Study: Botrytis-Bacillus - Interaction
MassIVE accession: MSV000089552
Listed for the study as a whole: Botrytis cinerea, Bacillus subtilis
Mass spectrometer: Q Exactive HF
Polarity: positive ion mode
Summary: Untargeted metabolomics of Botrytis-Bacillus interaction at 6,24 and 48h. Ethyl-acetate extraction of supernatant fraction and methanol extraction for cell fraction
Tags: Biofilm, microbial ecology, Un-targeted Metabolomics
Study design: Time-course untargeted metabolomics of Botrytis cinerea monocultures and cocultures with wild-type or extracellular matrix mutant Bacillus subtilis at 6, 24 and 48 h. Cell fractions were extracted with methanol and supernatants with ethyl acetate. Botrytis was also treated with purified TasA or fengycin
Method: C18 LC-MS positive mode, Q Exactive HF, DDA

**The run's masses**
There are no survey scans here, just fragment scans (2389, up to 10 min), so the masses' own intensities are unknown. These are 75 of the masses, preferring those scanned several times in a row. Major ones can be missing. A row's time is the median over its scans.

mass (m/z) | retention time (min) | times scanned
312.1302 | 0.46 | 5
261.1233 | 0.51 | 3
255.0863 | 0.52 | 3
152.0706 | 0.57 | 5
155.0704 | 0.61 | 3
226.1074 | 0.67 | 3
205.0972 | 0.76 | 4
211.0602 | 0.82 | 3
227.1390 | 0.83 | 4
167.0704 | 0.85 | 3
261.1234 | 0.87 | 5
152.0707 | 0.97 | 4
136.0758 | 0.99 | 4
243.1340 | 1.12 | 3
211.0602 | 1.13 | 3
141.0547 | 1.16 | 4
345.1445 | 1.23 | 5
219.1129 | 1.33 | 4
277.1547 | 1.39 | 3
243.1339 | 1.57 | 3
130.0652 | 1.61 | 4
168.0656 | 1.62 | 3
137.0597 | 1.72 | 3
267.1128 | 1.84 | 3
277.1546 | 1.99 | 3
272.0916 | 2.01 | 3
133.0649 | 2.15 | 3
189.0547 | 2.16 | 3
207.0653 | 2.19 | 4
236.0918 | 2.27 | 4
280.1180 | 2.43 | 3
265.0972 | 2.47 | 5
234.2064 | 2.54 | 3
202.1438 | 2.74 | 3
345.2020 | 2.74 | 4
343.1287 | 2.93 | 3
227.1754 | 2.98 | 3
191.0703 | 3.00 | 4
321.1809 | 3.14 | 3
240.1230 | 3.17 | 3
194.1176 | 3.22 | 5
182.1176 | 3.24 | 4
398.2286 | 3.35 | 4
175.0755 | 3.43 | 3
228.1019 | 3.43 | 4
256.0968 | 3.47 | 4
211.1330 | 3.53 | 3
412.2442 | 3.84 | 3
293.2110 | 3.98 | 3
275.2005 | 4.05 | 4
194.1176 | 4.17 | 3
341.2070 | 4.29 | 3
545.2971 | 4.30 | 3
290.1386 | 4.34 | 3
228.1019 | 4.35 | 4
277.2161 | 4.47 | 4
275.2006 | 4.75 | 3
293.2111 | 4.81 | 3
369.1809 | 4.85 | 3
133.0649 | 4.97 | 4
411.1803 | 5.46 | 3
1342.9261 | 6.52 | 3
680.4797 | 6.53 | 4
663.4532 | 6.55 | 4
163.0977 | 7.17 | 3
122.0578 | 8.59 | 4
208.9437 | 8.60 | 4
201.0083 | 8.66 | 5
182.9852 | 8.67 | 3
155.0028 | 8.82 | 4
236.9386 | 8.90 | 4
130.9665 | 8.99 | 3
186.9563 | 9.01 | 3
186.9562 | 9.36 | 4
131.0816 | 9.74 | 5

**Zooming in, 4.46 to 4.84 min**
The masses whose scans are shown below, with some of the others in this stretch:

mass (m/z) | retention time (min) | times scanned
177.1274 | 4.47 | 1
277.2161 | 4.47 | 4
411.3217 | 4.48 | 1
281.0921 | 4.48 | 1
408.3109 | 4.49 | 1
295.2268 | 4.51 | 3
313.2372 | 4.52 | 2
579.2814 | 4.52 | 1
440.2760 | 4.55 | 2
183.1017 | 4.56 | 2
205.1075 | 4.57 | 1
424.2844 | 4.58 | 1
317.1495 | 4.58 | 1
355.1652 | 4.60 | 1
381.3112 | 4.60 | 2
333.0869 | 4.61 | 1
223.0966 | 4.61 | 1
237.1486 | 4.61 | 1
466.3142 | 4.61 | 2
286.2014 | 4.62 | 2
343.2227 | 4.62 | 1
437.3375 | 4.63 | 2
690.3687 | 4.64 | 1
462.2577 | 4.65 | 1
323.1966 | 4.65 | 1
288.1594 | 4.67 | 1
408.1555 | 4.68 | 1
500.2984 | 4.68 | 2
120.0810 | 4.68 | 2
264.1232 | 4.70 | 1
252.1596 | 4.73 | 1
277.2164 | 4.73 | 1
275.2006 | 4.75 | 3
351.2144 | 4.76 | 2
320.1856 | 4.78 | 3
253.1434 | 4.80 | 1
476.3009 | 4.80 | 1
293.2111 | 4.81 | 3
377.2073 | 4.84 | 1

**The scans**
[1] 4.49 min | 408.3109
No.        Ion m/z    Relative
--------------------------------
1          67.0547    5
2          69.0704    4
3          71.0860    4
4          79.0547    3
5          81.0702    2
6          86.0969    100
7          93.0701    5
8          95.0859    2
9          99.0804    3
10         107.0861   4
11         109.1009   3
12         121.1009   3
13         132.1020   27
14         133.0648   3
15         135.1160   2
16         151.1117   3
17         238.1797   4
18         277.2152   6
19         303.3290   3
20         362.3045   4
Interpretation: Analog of FA 16:2 amide of leucine; mass difference +42.0106, +C2H2O. (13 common, 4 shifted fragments) That gives C24H41NO4 ([M+H]+). Treat the relationship as a lead only.
Assigned peaks: 67.0547 C5H7+; 69.0704 C5H9+; 71.0860 C5H11+; 79.0547 C6H7+; 81.0702 C6H9+; 86.0969 C5H12N+; 93.0701 C7H9+; 95.0859 C7H11+; 99.0804 C6H11O+; 107.0861 C8H11+; 109.1009 C8H13+; 121.1009 C9H13+; 132.1020 C6H14NO2+; 133.0648 C9H9O+; 151.1117 C10H15O+

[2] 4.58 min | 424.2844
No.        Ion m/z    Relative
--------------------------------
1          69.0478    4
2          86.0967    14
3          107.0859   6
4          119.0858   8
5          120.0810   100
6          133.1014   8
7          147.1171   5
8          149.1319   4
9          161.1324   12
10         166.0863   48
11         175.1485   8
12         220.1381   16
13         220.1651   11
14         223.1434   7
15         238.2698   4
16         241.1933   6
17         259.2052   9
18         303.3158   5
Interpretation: C27H38NO3+; most likely C27H37NO3 as [M+H]+. No structure assigned. Class: Carboxylic acids and derivatives.
Assigned peaks: 86.0967 C5H12N+; 107.0859 C8H11+; 119.0858 C9H11+; 120.0810 C8H10N+; 133.1014 C10H13+; 147.1171 C11H15+; 149.1319 C11H17+; 161.1324 C12H17+; 166.0863 C9H12NO2+; 175.1485 C13H19+

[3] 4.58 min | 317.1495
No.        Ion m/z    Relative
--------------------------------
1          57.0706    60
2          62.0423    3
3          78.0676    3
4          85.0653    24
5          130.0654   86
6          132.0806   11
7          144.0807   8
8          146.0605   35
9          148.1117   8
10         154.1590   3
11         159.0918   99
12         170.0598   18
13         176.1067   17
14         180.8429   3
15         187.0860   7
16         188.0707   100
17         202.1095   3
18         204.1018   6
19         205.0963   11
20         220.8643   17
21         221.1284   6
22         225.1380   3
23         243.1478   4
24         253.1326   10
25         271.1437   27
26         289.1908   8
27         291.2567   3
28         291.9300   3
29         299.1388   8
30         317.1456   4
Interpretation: C17H21N2O4+; most likely C17H20N2O4 as [M+H]+. No structure assigned.
Ranked candidates for C17H20N2O4 [M+H]+: CCC(C)C(=O)C(=O)NC(Cc1c[nH]c2ccccc12)C(=O)O: 18%; CC(C)CC(=O)C(=O)NC(Cc1c[nH]c2ccccc12)C(=O)O (in silico): 9%; other: 73%
Assigned peaks: 57.0706 C4H9+; 85.0653 C5H9O+; 130.0654 C9H8N+; 132.0806 C9H10N+; 144.0807 C10H10N+; 146.0605 C9H8NO+; 148.1117 C10H14N+; 159.0918 C10H11N2+; 170.0598 C11H8NO+; 176.1067 C11H14NO+; 188.0707 C11H10NO2+; 204.1018 C12H14NO2+; 221.1284 C12H17N2O2+; 271.1437 C16H19N2O2+; 299.1388 C17H19N2O3+

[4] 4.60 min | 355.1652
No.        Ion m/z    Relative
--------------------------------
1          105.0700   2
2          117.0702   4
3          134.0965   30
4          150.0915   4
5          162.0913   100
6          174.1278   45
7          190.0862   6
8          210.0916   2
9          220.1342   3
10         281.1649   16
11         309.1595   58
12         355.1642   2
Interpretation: C20H23N2O4+; most likely C20H22N2O4 as [M+H]+. No structure assigned. Class: Carboxylic acids and derivatives.
Assigned peaks: 134.0965 C9H12N+; 162.0913 C10H12NO+; 174.1278 C12H16N+; 190.0862 C11H12NO2+; 281.1649 C18H21N2O+; 309.1595 C19H21N2O2+; 355.1642 C20H23N2O4+ (precursor)

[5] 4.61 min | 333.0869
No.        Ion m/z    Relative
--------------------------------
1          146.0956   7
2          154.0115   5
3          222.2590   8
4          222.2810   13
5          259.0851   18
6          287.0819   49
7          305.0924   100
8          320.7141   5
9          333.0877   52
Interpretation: C19H13N2O4+; most likely C19H12N2O4 as [M+H]+. No structure assigned. Class: Harmala alkaloids.
Ranked candidates for C19H12N2O4 [M+H]+: O=C(O)c1cc2c([nH]c3ccccc32)c(C(=O)c2ccc(O)cc2)n1 (in silico): 18%; other: 82%
Assigned peaks: 287.0819 C18H11N2O2+; 305.0924 C18H13N2O3+; 333.0877 C19H13N2O4+ (precursor)

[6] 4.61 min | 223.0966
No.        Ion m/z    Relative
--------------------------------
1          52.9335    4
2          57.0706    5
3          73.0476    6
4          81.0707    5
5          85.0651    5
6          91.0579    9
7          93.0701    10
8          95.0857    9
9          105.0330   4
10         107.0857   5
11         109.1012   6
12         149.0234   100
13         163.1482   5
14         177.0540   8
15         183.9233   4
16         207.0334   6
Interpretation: C12H15O4+; most likely C12H14O4 as [M+H]+. No structure assigned. Class: Benzene and substituted derivatives.
Ranked candidates for C12H14O4 [M+H]+: Diethyl phthalate, CCOC(=O)c1ccccc1C(=O)OCC: 29%; Monobutyl phthalate, CCCCOC(=O)c1ccccc1C(=O)O: 12%; other: 59%
Assigned peaks: 57.0706 C4H9+; 81.0707 C6H9+; 85.0651 C5H9O+; 93.0701 C7H9+; 95.0857 C7H11+; 105.0330 C7H5O+; 107.0857 C8H11+; 109.1012 C8H13+; 149.0234 C8H5O3+; 177.0540 C10H9O3+

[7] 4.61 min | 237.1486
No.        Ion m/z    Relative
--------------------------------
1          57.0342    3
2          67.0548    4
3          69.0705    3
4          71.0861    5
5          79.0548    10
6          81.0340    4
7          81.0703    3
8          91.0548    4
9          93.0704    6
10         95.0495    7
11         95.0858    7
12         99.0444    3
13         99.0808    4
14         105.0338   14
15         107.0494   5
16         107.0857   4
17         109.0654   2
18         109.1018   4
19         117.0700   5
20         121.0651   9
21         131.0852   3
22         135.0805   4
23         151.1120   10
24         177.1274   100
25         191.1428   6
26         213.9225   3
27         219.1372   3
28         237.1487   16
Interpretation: Ion formula C14H21O3+; adduct and structure open.
Assigned peaks: 67.0548 C5H7+; 71.0861 C5H11+; 79.0548 C6H7+; 81.0340 C5H5O+; 93.0704 C7H9+; 95.0495 C6H7O+; 95.0858 C7H11+; 105.0338 C7H5O+; 107.0494 C7H7O+; 107.0857 C8H11+; 117.0700 C9H9+; 121.0651 C8H9O+; 151.1120 C10H15O+; 177.1274 C12H17O+; 191.1428 C13H19O+; 237.1487 C14H21O3+ (precursor)

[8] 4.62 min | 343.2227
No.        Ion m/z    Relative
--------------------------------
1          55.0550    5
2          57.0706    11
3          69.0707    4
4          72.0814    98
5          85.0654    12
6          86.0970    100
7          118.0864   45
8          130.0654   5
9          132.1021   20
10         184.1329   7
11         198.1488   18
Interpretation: C17H31N2O5+; most likely C17H30N2O5 as [M+H]+. No structure assigned. Class: Carboxylic acids and derivatives.
Assigned peaks: 55.0550 C4H7+; 57.0706 C4H9+; 72.0814 C4H10N+; 85.0654 C5H9O+; 86.0970 C5H12N+; 118.0864 C5H12NO2+; 130.0654 C9H8N+; 132.1021 C6H14NO2+; 184.1329 C10H18NO2+; 198.1488 C11H20NO2+

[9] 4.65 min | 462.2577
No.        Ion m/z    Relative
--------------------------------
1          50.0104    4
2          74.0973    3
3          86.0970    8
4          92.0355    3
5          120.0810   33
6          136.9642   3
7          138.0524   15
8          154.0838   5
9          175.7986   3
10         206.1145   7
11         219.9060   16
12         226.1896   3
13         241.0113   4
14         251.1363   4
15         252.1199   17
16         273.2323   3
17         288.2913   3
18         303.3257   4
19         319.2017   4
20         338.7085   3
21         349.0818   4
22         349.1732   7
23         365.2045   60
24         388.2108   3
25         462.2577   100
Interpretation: C22H37N3NaO6+; most likely C22H37N3O6 as [M+Na]+. No structure assigned. Class: Carboxylic acids and derivatives.
Assigned peaks: 74.0973 C4H12N+; 86.0970 C5H12N+; 120.0810 C8H10N+; 138.0524 C5H9NNaO2+; 154.0838 C6H13NNaO2+; 206.1145 C7H16N3O4+; 226.1896 C10H25N3NaO+; 251.1363 C11H20N2NaO3+; 252.1199 C8H18N3O6+; 273.2323 C18H29N2+; 319.2017 C18H27N2O3+; 349.1732 C16H26N2NaO5+; 365.2045 C17H30N2NaO5+; 388.2108 C20H31NNaO5+; 462.2577 C22H37N3NaO6+ (precursor)

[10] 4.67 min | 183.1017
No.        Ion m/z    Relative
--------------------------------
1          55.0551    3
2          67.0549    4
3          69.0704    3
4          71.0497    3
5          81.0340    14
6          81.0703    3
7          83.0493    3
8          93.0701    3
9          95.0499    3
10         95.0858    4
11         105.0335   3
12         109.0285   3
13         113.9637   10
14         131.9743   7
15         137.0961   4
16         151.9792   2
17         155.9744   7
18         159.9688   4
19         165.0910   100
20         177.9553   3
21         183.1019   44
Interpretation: C10H15O3+; most likely C10H14O3 as [M+H]+. No structure assigned.
Assigned peaks: 67.0549 C5H7+; 81.0340 C5H5O+; 165.0910 C10H13O2+; 183.1019 C10H15O3+ (precursor)

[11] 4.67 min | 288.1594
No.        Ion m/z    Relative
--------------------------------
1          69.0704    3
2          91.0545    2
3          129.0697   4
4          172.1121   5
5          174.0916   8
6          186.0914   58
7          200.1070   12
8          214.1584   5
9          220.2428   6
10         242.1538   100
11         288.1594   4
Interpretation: C17H22NO3+; most likely C17H21NO3 as [M+H]+. No structure assigned. Class: Carboxylic acids and derivatives.
Assigned peaks: 172.1121 C12H14N+; 174.0916 C11H12NO+; 186.0914 C12H12NO+; 200.1070 C13H14NO+; 242.1538 C16H20NO+; 288.1594 C17H22NO3+ (precursor)

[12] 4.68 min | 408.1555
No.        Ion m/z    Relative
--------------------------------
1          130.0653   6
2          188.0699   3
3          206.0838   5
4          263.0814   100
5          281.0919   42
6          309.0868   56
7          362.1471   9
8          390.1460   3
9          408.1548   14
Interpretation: C22H22N3O5+; most likely C22H21N3O5 as [M+H]+. No structure assigned.
Ranked candidates for C22H21N3O5 [M+H]+: CC(C)C(NC(=O)c1cc2c([nH]c3ccccc32)c(-c2ccc(CO)o2)n1)C(=O)O (in silico): 23%; other: 77%
Assigned peaks: 130.0653 C9H8N+; 263.0814 C16H11N2O2+; 281.0919 C16H13N2O3+; 309.0868 C17H13N2O4+; 408.1548 C22H22N3O5+ (precursor)

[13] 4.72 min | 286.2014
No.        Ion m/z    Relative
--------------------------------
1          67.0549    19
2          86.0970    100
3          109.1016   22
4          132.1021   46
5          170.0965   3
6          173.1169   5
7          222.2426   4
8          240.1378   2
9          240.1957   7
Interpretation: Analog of 3-hydroxydecanoyl leucine (CCCCCCCC(O)CC(=O)NC(CC(C)C)C(=O)O); mass difference -16.0313, -CH4. (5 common, 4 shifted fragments) That gives C15H27NO4 ([M+H]+). The scaffold is a hypothesis.
Assigned peaks: 67.0549 C5H7+; 86.0970 C5H12N+; 109.1016 C8H13+; 132.1021 C6H14NO2+; 240.1957 C14H26NO2+

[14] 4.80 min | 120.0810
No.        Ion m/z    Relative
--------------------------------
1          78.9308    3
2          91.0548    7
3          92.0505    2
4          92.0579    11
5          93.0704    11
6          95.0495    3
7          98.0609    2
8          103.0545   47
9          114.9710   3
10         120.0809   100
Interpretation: Ion formula C8H10N+; adduct and structure open. Class: Organonitrogen compounds.
Assigned peaks: 91.0548 C7H7+; 92.0505 C6H6N+; 93.0704 C7H9+; 103.0545 C8H7+; 120.0809 C8H10N+ (precursor)

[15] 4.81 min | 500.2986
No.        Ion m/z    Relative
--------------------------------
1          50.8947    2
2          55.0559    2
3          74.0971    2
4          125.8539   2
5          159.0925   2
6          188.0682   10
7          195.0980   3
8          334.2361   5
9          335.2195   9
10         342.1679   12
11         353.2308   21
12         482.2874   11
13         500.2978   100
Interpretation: C27H43NNaO6+; most likely C27H43NO6 as [M+Na]+. No structure assigned. Class: Carboxylic acids and derivatives.
Assigned peaks: 74.0971 C4H12N+; 188.0682 C9H11NNaO2+; 334.2361 C18H33NNaO3+; 335.2195 C18H32NaO4+; 342.1679 C18H25NNaO4+; 353.2308 C18H34NaO5+; 482.2874 C27H41NNaO5+; 500.2978 C27H43NNaO6+ (precursor)

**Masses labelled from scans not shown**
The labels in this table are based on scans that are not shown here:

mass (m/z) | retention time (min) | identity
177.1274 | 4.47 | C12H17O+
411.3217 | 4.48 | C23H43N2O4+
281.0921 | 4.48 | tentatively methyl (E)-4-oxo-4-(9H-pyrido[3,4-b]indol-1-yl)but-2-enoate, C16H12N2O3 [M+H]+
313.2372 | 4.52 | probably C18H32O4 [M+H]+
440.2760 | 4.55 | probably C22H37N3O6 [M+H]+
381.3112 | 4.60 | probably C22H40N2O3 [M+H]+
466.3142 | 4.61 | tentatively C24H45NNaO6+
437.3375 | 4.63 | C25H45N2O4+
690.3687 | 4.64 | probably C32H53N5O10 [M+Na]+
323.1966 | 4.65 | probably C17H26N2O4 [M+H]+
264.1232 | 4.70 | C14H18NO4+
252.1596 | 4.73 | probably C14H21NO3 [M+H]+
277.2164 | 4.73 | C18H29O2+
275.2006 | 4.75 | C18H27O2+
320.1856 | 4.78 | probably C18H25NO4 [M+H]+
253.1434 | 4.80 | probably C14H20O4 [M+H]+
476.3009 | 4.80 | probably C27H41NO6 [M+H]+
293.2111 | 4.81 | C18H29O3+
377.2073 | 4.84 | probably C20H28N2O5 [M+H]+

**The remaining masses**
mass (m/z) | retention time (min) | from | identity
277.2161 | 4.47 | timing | probably [M+H-2H2O]+ of the molecule that gives 313.2372 (C18H32O4)
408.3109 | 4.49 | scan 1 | probably C24H41NO4 [M+H]+
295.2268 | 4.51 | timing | probably [M+H-H2O]+ of the molecule that gives 313.2372 (C18H32O4)
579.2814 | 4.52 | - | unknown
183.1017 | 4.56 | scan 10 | probably C10H14O3 [M+H]+
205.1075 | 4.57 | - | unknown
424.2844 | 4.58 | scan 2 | probably C27H37NO3 [M+H]+
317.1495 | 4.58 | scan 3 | probably C17H20N2O4 [M+H]+
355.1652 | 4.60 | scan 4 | probably C20H22N2O4 [M+H]+
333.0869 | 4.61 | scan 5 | probably C19H12N2O4 [M+H]+
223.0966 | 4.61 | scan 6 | probably C12H14O4 [M+H]+
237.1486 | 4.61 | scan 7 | C14H21O3+
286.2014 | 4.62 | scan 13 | probably C15H27NO4 [M+H]+
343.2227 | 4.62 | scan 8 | probably C17H30N2O5 [M+H]+
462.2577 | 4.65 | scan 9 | probably C22H37N3O6 [M+Na]+
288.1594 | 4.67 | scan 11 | probably C17H21NO3 [M+H]+
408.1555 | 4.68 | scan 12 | probably C22H21N3O5 [M+H]+
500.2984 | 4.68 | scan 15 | probably C27H43NO6 [M+Na]+
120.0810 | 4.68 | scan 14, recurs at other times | C8H10N+ (perhaps background, or a peak's tail)
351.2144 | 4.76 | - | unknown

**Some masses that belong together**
- At 4.52 min, 3 masses probably come from one molecule, C18H32O4: 313.2372 [M+H]+, 295.2268 [M+H-H2O]+ and 277.2161 [M+H-2H2O]+.